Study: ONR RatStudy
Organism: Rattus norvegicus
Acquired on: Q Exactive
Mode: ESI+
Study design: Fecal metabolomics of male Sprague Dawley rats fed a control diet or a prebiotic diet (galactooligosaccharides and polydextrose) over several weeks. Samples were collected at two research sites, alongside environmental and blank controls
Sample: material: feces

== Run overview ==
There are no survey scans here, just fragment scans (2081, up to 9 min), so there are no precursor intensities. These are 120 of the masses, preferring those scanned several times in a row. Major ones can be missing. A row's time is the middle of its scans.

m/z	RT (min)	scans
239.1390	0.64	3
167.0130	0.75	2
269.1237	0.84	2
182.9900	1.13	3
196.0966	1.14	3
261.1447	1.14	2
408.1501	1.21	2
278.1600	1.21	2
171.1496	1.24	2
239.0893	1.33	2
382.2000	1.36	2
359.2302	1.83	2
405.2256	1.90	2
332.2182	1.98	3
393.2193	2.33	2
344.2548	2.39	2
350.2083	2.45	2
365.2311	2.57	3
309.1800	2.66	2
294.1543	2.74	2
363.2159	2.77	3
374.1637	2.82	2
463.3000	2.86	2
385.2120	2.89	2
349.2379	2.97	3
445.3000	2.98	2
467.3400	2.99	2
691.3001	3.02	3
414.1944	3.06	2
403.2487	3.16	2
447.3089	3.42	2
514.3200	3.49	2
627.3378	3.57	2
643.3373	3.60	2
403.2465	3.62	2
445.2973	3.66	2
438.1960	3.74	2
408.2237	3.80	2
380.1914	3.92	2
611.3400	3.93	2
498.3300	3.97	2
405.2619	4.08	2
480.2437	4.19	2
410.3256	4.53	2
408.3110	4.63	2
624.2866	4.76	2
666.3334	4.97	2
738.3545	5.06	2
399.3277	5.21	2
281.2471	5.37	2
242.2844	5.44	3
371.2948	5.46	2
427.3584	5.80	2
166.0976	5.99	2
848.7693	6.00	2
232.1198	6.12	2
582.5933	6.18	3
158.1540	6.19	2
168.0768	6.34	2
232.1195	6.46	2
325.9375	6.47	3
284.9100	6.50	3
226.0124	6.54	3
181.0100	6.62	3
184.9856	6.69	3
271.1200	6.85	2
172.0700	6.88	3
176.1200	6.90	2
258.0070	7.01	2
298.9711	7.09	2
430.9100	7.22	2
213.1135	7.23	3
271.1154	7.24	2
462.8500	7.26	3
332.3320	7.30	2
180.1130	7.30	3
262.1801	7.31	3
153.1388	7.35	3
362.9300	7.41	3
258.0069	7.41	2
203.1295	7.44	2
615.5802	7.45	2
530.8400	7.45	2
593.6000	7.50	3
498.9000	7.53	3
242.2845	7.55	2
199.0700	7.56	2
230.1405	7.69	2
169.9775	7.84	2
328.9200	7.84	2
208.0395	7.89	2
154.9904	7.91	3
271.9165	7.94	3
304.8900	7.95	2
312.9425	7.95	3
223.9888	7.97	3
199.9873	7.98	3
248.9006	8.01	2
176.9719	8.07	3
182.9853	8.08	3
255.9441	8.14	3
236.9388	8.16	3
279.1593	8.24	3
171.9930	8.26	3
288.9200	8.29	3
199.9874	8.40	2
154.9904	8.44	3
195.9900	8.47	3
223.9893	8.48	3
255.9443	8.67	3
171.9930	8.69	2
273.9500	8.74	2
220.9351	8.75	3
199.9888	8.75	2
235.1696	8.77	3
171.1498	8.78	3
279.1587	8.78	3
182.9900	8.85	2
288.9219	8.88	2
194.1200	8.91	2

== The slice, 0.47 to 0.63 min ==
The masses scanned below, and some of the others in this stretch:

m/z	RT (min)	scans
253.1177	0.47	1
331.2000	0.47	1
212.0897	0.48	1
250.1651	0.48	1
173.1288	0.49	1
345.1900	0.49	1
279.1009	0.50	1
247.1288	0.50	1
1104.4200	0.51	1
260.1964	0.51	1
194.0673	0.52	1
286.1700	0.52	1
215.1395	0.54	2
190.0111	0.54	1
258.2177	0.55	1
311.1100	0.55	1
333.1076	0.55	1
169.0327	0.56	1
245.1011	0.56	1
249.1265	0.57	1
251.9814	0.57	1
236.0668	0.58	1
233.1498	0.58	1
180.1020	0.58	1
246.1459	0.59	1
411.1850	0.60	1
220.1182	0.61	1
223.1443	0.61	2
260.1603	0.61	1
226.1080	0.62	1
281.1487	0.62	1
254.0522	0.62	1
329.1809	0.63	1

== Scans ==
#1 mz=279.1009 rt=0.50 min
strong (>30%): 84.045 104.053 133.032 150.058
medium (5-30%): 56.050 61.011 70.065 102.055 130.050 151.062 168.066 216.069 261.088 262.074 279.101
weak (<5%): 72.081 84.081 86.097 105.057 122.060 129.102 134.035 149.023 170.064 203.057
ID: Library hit: gamma-Glutamylmethionine; C10H18N2O5S; [M+H]+; CSCCC(NC(=O)CCC(N)C(=O)O)C(=O)O. Isomers are not excluded. (Carboxylic acids and derivatives).
Annotated peaks:
56.050 = C3H6N+
61.011 = C2H5S+
84.045 = C4H6NO+ (C6H13NO4S lost)
102.055 = C4H8NO2+ (C6H11NO3S lost)
104.053 = C4H10NS+ (C6H9NO5 lost)
122.060 = C7H8NO+
130.050 = C5H8NO3+ (C5H11NO2S lost)
133.032 = C5H9O2S+ (C5H10N2O3 lost)
150.058 = C5H12NO2S+ (C5H7NO3 lost)
168.066 = C8H10NO3+
170.064 = C8H12NOS+ (C2H7NO4 lost)
216.069 = C9H14NO3S+ (CH5NO2 lost)
262.074 = C10H16NO5S+ (NH3 lost)
279.101 = C10H19N2O5S+ precursor

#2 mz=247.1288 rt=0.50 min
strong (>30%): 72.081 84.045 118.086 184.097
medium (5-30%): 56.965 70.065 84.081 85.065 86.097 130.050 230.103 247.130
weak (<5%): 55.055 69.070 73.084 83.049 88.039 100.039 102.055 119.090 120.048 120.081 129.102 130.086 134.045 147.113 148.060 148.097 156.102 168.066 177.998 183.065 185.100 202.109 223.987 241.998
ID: [M+H]+ of C10H18N2O5; best candidate, uncertain: gamma-glutamylvaline, CC(C)C(NC(=O)CCC(N)C(=O)O)C(=O)O. Class: Carboxylic acids and derivatives.
Annotated peaks:
70.065 = C4H8N+ (C6H11NO5 lost)
72.081 = C4H10N+ (C6H9NO5 lost)
84.045 = C4H6NO+ (C6H13NO4 lost)
84.081 = C5H10N+ (C5H9NO5 lost)
85.065 = C5H9O+ (C5H10N2O4 lost)
86.097 = C5H12N+ (C5H7NO5 lost)
118.086 = C5H12NO2+ (C5H7NO3 lost)
129.102 = C6H13N2O+ (C4H6O4 lost)
130.050 = C5H8NO3+ (C5H11NO2 lost)
130.086 = C6H12NO2+ (C4H7NO3 lost)
147.113 = C6H15N2O2+ (C4H4O3 lost)
184.097 = C9H14NO3+ (CH5NO2 lost)
230.103 = C10H16NO5+ (NH3 lost)
247.130 = C10H19N2O5+ precursor
Ranked candidates for C10H18N2O5 [M+H]+:
gamma-glutamylvaline, CC(C)C(NC(=O)CCC(N)C(=O)O)C(=O)O (68%)
2-amino-5-[[(1S)-1-carboxybutyl]amino]-5-oxopentanoic acid, CCCC(NC(=O)CCC(N)C(=O)O)C(=O)O (4%)
not listed (28%)

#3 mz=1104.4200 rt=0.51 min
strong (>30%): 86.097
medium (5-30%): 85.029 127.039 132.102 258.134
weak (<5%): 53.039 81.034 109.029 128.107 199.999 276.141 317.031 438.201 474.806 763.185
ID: Small ions: 86.097 C5H12N+, 85.029 C4H5O2+. Commonly read as 86.097 (leucine or isoleucine immonium), though other structures fit.

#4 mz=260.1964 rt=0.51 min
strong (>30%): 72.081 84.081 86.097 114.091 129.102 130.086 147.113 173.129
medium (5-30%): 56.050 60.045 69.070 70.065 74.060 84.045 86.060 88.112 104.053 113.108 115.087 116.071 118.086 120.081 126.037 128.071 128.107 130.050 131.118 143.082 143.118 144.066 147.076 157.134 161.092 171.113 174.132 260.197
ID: Ion C12H26N3O3+, likely [M+H]+ of C12H25N3O3; structure open. Class: Carboxylic acids and derivatives.
Annotated peaks:
56.050 = C3H6N+
60.045 = C2H6NO+
69.070 = C5H9+ (C7H17N3O3 lost)
70.065 = C4H8N+ (C8H18N2O3 lost)
72.081 = C4H10N+ (C8H16N2O3 lost)
74.060 = C3H8NO+ (C9H18N2O2 lost)
84.045 = C4H6NO+ (C8H20N2O2 lost)
84.081 = C5H10N+ (C7H16N2O3 lost)
86.060 = C4H8NO+ (C8H18N2O2 lost)
86.097 = C5H12N+ (C7H14N2O3 lost)
88.112 = C5H14N+ (C7H12N2O3 lost)
113.108 = C6H13N2+ (C6H13NO3 lost)
114.091 = C6H12NO+ (C6H14N2O2 lost)
115.087 = C5H11N2O+ (C7H15NO2 lost)
116.071 = C5H10NO2+ (C7H16N2O lost)
118.086 = C5H12NO2+ (C7H14N2O lost)
120.081 = C8H10N+
128.071 = C6H10NO2+ (C6H16N2O lost)
128.107 = C7H14NO+ (C5H12N2O2 lost)
129.102 = C6H13N2O+ (C6H13NO2 lost)
130.050 = C5H8NO3+ (C7H18N2 lost)
130.086 = C6H12NO2+ (C6H14N2O lost)
131.118 = C6H15N2O+ (C6H11NO2 lost)
143.082 = C6H11N2O2+ (C6H15NO lost)
143.118 = C7H15N2O+ (C5H11NO2 lost)
144.066 = C6H10NO3+ (C6H16N2 lost)
147.076 = C5H11N2O3+ (C7H15N lost)
147.113 = C6H15N2O2+ (C6H11NO lost)
157.134 = C8H17N2O+ (C4H9NO2 lost)
161.092 = C6H13N2O3+ (C6H13N lost)
171.113 = C8H15N2O2+ (C4H11NO lost)
173.129 = C8H17N2O2+ (C4H9NO lost)
260.197 = C12H26N3O3+ precursor

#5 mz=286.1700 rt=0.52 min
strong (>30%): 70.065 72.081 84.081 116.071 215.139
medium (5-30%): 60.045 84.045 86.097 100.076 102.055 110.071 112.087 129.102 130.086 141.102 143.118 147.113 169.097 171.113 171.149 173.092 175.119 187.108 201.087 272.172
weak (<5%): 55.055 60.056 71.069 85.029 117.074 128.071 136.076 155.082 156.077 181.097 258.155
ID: Small ions: 86.097 C5H12N+, 84.081 C5H10N+, 84.045 C4H6NO+, 72.081 C4H10N+, 70.065 C4H8N+, 60.045 C2H6NO+. Commonly read as 86.097 (leucine or isoleucine immonium), 84.081 (lysine or pipecolate immonium), 70.065 (proline immonium), though other structures fit.

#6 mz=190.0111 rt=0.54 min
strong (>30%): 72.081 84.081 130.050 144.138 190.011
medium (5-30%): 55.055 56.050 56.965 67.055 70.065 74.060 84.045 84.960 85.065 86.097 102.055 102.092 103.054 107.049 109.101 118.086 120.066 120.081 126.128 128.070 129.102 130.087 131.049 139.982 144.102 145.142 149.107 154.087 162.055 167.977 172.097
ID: The ion is C7H5NNaO4+. This ion alone may not settle the call. Some main peaks are unassigned, so the spectrum may be mixed.

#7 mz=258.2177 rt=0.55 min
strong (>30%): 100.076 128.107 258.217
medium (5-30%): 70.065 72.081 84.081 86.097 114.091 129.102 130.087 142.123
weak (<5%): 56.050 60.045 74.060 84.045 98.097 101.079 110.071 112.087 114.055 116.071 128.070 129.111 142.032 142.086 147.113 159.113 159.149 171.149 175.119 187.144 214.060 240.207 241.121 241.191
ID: Ion C13H28N3O2+, likely [M+H]+ of C13H27N3O2; structure open.
Annotated peaks:
70.065 = C4H8N+ (C9H20N2O2 lost)
72.081 = C4H10N+ (C9H18N2O2 lost)
84.045 = C4H6NO+ (C9H22N2O lost)
84.081 = C5H10N+ (C8H18N2O2 lost)
86.097 = C5H12N+ (C8H16N2O2 lost)
100.076 = C5H10NO+ (C8H18N2O lost)
114.091 = C6H12NO+ (C7H16N2O lost)
128.107 = C7H14NO+ (C6H14N2O lost)
129.102 = C6H13N2O+ (C7H15NO lost)
130.087 = C6H12NO2+ (C7H16N2 lost)
142.086 = C7H12NO2+ (C6H16N2 lost)
142.123 = C8H16NO+ (C5H12N2O lost)
241.191 = C13H25N2O2+ (NH3 lost)
258.217 = C13H28N3O2+ precursor
Ranked candidates for C13H27N3O2 [M+H]+:
CCCC(=O)NCCCCNCCCNC(C)=O (in silico) (12%)
CCCC(=O)NCCCNCCCCNC(C)=O (in silico) (7%)
not listed (81%)

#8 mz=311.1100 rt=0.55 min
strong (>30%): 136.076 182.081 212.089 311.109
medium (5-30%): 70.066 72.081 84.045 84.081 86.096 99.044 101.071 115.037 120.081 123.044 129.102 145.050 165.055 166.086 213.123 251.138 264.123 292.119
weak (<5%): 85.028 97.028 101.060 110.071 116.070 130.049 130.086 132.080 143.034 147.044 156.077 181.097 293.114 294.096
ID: Ranked ion formulas (unconfirmed): C11H15N6O5+ 0.29. Small ions: 132.080 C9H10N+, 130.049 C5H8NO3+, 120.081 C8H10N+, 116.070 C5H10NO2+, 110.071 C5H8N3+, 101.071 C4H9N2O+, 86.096 C5H12N+, 85.028 C4H5O2+, 84.081 C5H10N+, 84.045 C4H6NO+, 72.081 C4H10N+, 70.066 C4H8N+. Commonly read as 120.081 (phenylalanine immonium), 86.096 (leucine or isoleucine immonium), 84.081 (lysine or pipecolate immonium), though other structures fit.

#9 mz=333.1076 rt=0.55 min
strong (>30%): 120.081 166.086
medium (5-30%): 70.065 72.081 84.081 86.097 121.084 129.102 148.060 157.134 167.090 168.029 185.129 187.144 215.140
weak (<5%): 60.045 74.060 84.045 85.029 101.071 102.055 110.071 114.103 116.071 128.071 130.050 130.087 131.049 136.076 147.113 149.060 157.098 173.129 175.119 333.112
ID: Small ions: 120.081 C8H10N+, 86.097 C5H12N+, 84.081 C5H10N+, 72.081 C4H10N+, 70.065 C4H8N+. Commonly read as 120.081 (phenylalanine immonium), 86.097 (leucine or isoleucine immonium), though other structures fit.

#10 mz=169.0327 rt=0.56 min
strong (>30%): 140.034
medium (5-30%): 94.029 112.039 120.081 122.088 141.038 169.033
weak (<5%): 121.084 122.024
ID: [M+H]+ of C7H5NO4; best candidate, uncertain: 2,6-Pyridinedicarboxylic acid, O=C(O)c1cccc(C(=O)O)n1. Class: Pyridines and derivatives. The selected precursor is its M+1 isotope peak.

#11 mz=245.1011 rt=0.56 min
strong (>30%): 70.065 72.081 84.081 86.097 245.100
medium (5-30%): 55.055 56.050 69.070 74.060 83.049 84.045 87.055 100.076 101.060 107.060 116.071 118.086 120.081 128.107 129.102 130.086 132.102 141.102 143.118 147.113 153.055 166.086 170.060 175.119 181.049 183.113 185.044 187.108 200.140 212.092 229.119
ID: Losses from the precursor: C6H10O5 to 83.049. Small ions: 120.081 C8H10N+, 116.071 C5H10NO2+, 107.060 C6H7N2+, 87.055 C3H7N2O+, 86.097 C5H12N+, 84.081 C5H10N+, 84.045 C4H6NO+, 74.060 C3H8NO+, 72.081 C4H10N+, 70.065 C4H8N+, 69.070 C5H9+, 56.050 C3H6N+, 55.055 C4H7+. Commonly read as 86.097 (leucine or isoleucine immonium), 84.081 (lysine or pipecolate immonium), 84.045 (glutamate or glutamine fragment), though other structures fit.

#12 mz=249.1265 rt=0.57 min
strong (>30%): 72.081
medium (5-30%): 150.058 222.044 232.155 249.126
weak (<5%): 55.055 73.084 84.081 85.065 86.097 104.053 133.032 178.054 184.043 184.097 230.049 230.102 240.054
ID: Level 2: C10H20N2O3S | [M+H]+ | CSCCC(NC(=O)C(N)C(C)C)C(=O)O A positional isomer or stereoisomer could give the same spectrum.
Annotated peaks:
55.055 = C4H7+ (C6H14N2O3S lost)
72.081 = C4H10N+ valine immonium
84.081 = C5H10N+ (C5H11NO3S lost)
86.097 = C5H12N+ (C5H9NO3S lost)
104.053 = C4H10NS+ (C6H11NO3 lost)
133.032 = C5H9O2S+ (C5H12N2O lost)
150.058 = C5H12NO2S+ (C5H9NO lost)
249.126 = C10H21N2O3S+ precursor

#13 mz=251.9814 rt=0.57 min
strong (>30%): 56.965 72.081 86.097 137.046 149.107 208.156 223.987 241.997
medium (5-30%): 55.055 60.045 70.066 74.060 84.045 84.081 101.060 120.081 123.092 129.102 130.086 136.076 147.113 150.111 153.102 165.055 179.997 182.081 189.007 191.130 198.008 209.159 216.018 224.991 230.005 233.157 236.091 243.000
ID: Losses from the precursor: CO to 223.987. Small ions: 84.045 C4H6NO+.

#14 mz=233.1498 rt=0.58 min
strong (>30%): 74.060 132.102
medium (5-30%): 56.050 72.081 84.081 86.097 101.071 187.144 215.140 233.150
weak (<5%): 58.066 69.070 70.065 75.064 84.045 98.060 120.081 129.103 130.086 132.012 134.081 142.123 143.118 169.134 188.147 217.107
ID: Ion C10H21N2O4+, likely [M+H]+ of C10H20N2O4; structure open. Class: Carboxylic acids and derivatives.
Annotated peaks:
56.050 = C3H6N+ (C7H15NO4 lost)
70.065 = C4H8N+ (C6H13NO4 lost)
72.081 = C4H10N+ (C6H11NO4 lost)
74.060 = C3H8NO+ (C7H13NO3 lost)
84.081 = C5H10N+ (C5H11NO4 lost)
86.097 = C5H12N+ (C5H9NO4 lost)
101.071 = C4H9N2O+ (C6H12O3 lost)
132.102 = C6H14NO2+ (C4H7NO2 lost)
187.144 = C9H19N2O2+ (CH2O2 lost)
215.140 = C10H19N2O3+ (H2O lost)
233.150 = C10H21N2O4+ precursor

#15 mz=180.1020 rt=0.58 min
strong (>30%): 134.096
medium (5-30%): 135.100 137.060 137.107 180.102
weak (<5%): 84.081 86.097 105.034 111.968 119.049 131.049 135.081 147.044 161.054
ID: [M+H]+ of C10H13NO2; best candidate, uncertain: N-Methylphenylalanine, CNC(Cc1ccccc1)C(=O)O. Class: Carboxylic acids and derivatives.
Annotated peaks:
134.096 = C9H12N+ (CH2O2 lost)
137.060 = C8H9O2+ (C2H5N lost)
180.102 = C10H14NO2+ precursor
Ranked candidates for C10H13NO2 [M+H]+:
N-Methylphenylalanine, CNC(Cc1ccccc1)C(=O)O (62%)
not listed (38%)

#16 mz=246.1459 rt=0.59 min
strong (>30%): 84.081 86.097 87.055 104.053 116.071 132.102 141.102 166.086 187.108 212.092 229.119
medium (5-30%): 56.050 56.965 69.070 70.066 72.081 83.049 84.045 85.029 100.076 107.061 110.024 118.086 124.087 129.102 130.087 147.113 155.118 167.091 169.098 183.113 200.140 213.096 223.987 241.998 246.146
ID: Ion C10H20N3O4+, likely [M+H]+ of C10H19N3O4; structure open. Class: Carboxylic acids and derivatives.
Annotated peaks:
56.050 = C3H6N+ (C7H14N2O4 lost)
69.070 = C5H9+ (C5H11N3O4 lost)
70.066 = C4H8N+ (C6H12N2O4 lost)
72.081 = C4H10N+ (C6H10N2O4 lost)
83.049 = C5H7O+ (C5H13N3O3 lost)
84.045 = C4H6NO+ (C6H14N2O3 lost)
84.081 = C5H10N+ (C5H10N2O4 lost)
85.029 = C4H5O2+ (C6H15N3O2 lost)
86.097 = C5H12N+ (C5H8N2O4 lost)
87.055 = C3H7N2O+ (C7H13NO3 lost)
100.076 = C5H10NO+ (C5H10N2O3 lost)
107.061 = C6H7N2+
110.024 = C5H4NO2+
116.071 = C5H10NO2+ (C5H10N2O2 lost)
118.086 = C5H12NO2+ (C5H8N2O2 lost)
124.087 = C6H10N3+ (C4H10O4 lost)
129.102 = C6H13N2O+ (C4H7NO3 lost)
130.087 = C6H12NO2+ (C4H8N2O2 lost)
132.102 = C6H14NO2+ (C4H6N2O2 lost)
141.102 = C7H13N2O+ (C3H7NO3 lost)
147.113 = C6H15N2O2+ (C4H5NO2 lost)
155.118 = C8H15N2O+ (C2H5NO3 lost)
166.086 = C9H12NO2+
169.098 = C8H13N2O2+ (C2H7NO2 lost)
183.113 = C9H15N2O2+ (CH5NO2 lost)
187.108 = C8H15N2O3+ (C2H5NO lost)
200.140 = C9H18N3O2+ (CH2O2 lost)
229.119 = C10H17N2O4+ (NH3 lost)
246.146 = C10H20N3O4+ precursor
Ranked candidates for C10H19N3O4 [M+H]+:
Asparaginyl-Isoleucine, CCC(C)C(NC(=O)C(N)CC(N)=O)C(=O)O (18%)
Asn-Leu, CC(C)CC(NC(=O)C(N)CC(N)=O)C(=O)O (4%)
not listed (78%)

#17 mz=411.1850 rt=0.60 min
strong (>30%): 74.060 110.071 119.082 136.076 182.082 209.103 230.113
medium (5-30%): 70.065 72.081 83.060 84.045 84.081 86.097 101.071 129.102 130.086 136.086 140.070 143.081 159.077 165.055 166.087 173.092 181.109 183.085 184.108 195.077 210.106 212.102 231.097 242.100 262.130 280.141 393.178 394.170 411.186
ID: Ranked ion formulas (unconfirmed): C18H27N4O7+ 0.09. Small ions: 143.081 C6H11N2O2+, 101.071 C4H9N2O+, 86.097 C5H12N+, 84.081 C5H10N+, 84.045 C4H6NO+, 83.060 C4H7N2+, 74.060 C3H8NO+, 72.081 C4H10N+, 70.065 C4H8N+. Commonly read as 84.081 (lysine or pipecolate immonium), 84.045 (glutamate or glutamine fragment), 70.065 (proline immonium), though other structures fit.

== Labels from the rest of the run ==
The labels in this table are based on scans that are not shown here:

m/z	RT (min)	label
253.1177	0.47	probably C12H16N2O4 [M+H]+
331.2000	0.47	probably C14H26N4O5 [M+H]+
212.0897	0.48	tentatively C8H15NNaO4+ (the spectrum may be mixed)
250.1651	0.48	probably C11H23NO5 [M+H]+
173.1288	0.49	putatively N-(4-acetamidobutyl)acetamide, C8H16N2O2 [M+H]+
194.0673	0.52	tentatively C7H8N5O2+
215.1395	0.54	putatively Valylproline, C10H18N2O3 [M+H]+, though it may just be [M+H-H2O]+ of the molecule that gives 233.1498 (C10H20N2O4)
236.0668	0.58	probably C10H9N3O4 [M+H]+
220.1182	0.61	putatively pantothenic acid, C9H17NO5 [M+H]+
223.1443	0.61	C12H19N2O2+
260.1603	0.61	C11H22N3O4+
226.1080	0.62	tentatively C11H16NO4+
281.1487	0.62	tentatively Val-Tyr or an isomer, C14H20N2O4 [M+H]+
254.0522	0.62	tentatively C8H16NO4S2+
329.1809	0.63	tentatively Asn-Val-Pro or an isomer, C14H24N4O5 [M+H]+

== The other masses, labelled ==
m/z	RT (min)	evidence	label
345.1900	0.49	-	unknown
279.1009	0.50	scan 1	putatively gamma-Glutamylmethionine, C10H18N2O5S [M+H]+
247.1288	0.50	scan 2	tentatively gamma-glutamylvaline, C10H18N2O5 [M+H]+
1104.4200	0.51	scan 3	unknown
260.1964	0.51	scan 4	probably C12H25N3O3 [M+H]+
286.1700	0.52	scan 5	unknown
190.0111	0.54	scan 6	probably C7H5NNaO4+ (the spectrum may be mixed)
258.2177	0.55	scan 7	probably C13H27N3O2 [M+H]+
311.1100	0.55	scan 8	unknown
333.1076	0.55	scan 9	unknown
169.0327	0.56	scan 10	perhaps an isotope peak of C7H6NO4+
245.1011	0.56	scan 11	unknown
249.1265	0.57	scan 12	putatively CSCCC(NC(=O)C(N)C(C)C)C(=O)O, C10H20N2O3S [M+H]+
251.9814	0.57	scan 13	unknown
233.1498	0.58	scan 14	probably C10H20N2O4 [M+H]+
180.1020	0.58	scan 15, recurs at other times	tentatively N-Methylphenylalanine, C10H13NO2 [M+H]+ (perhaps background, or a peak's tail)
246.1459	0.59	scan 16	probably C10H19N3O4 [M+H]+
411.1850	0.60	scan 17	unknown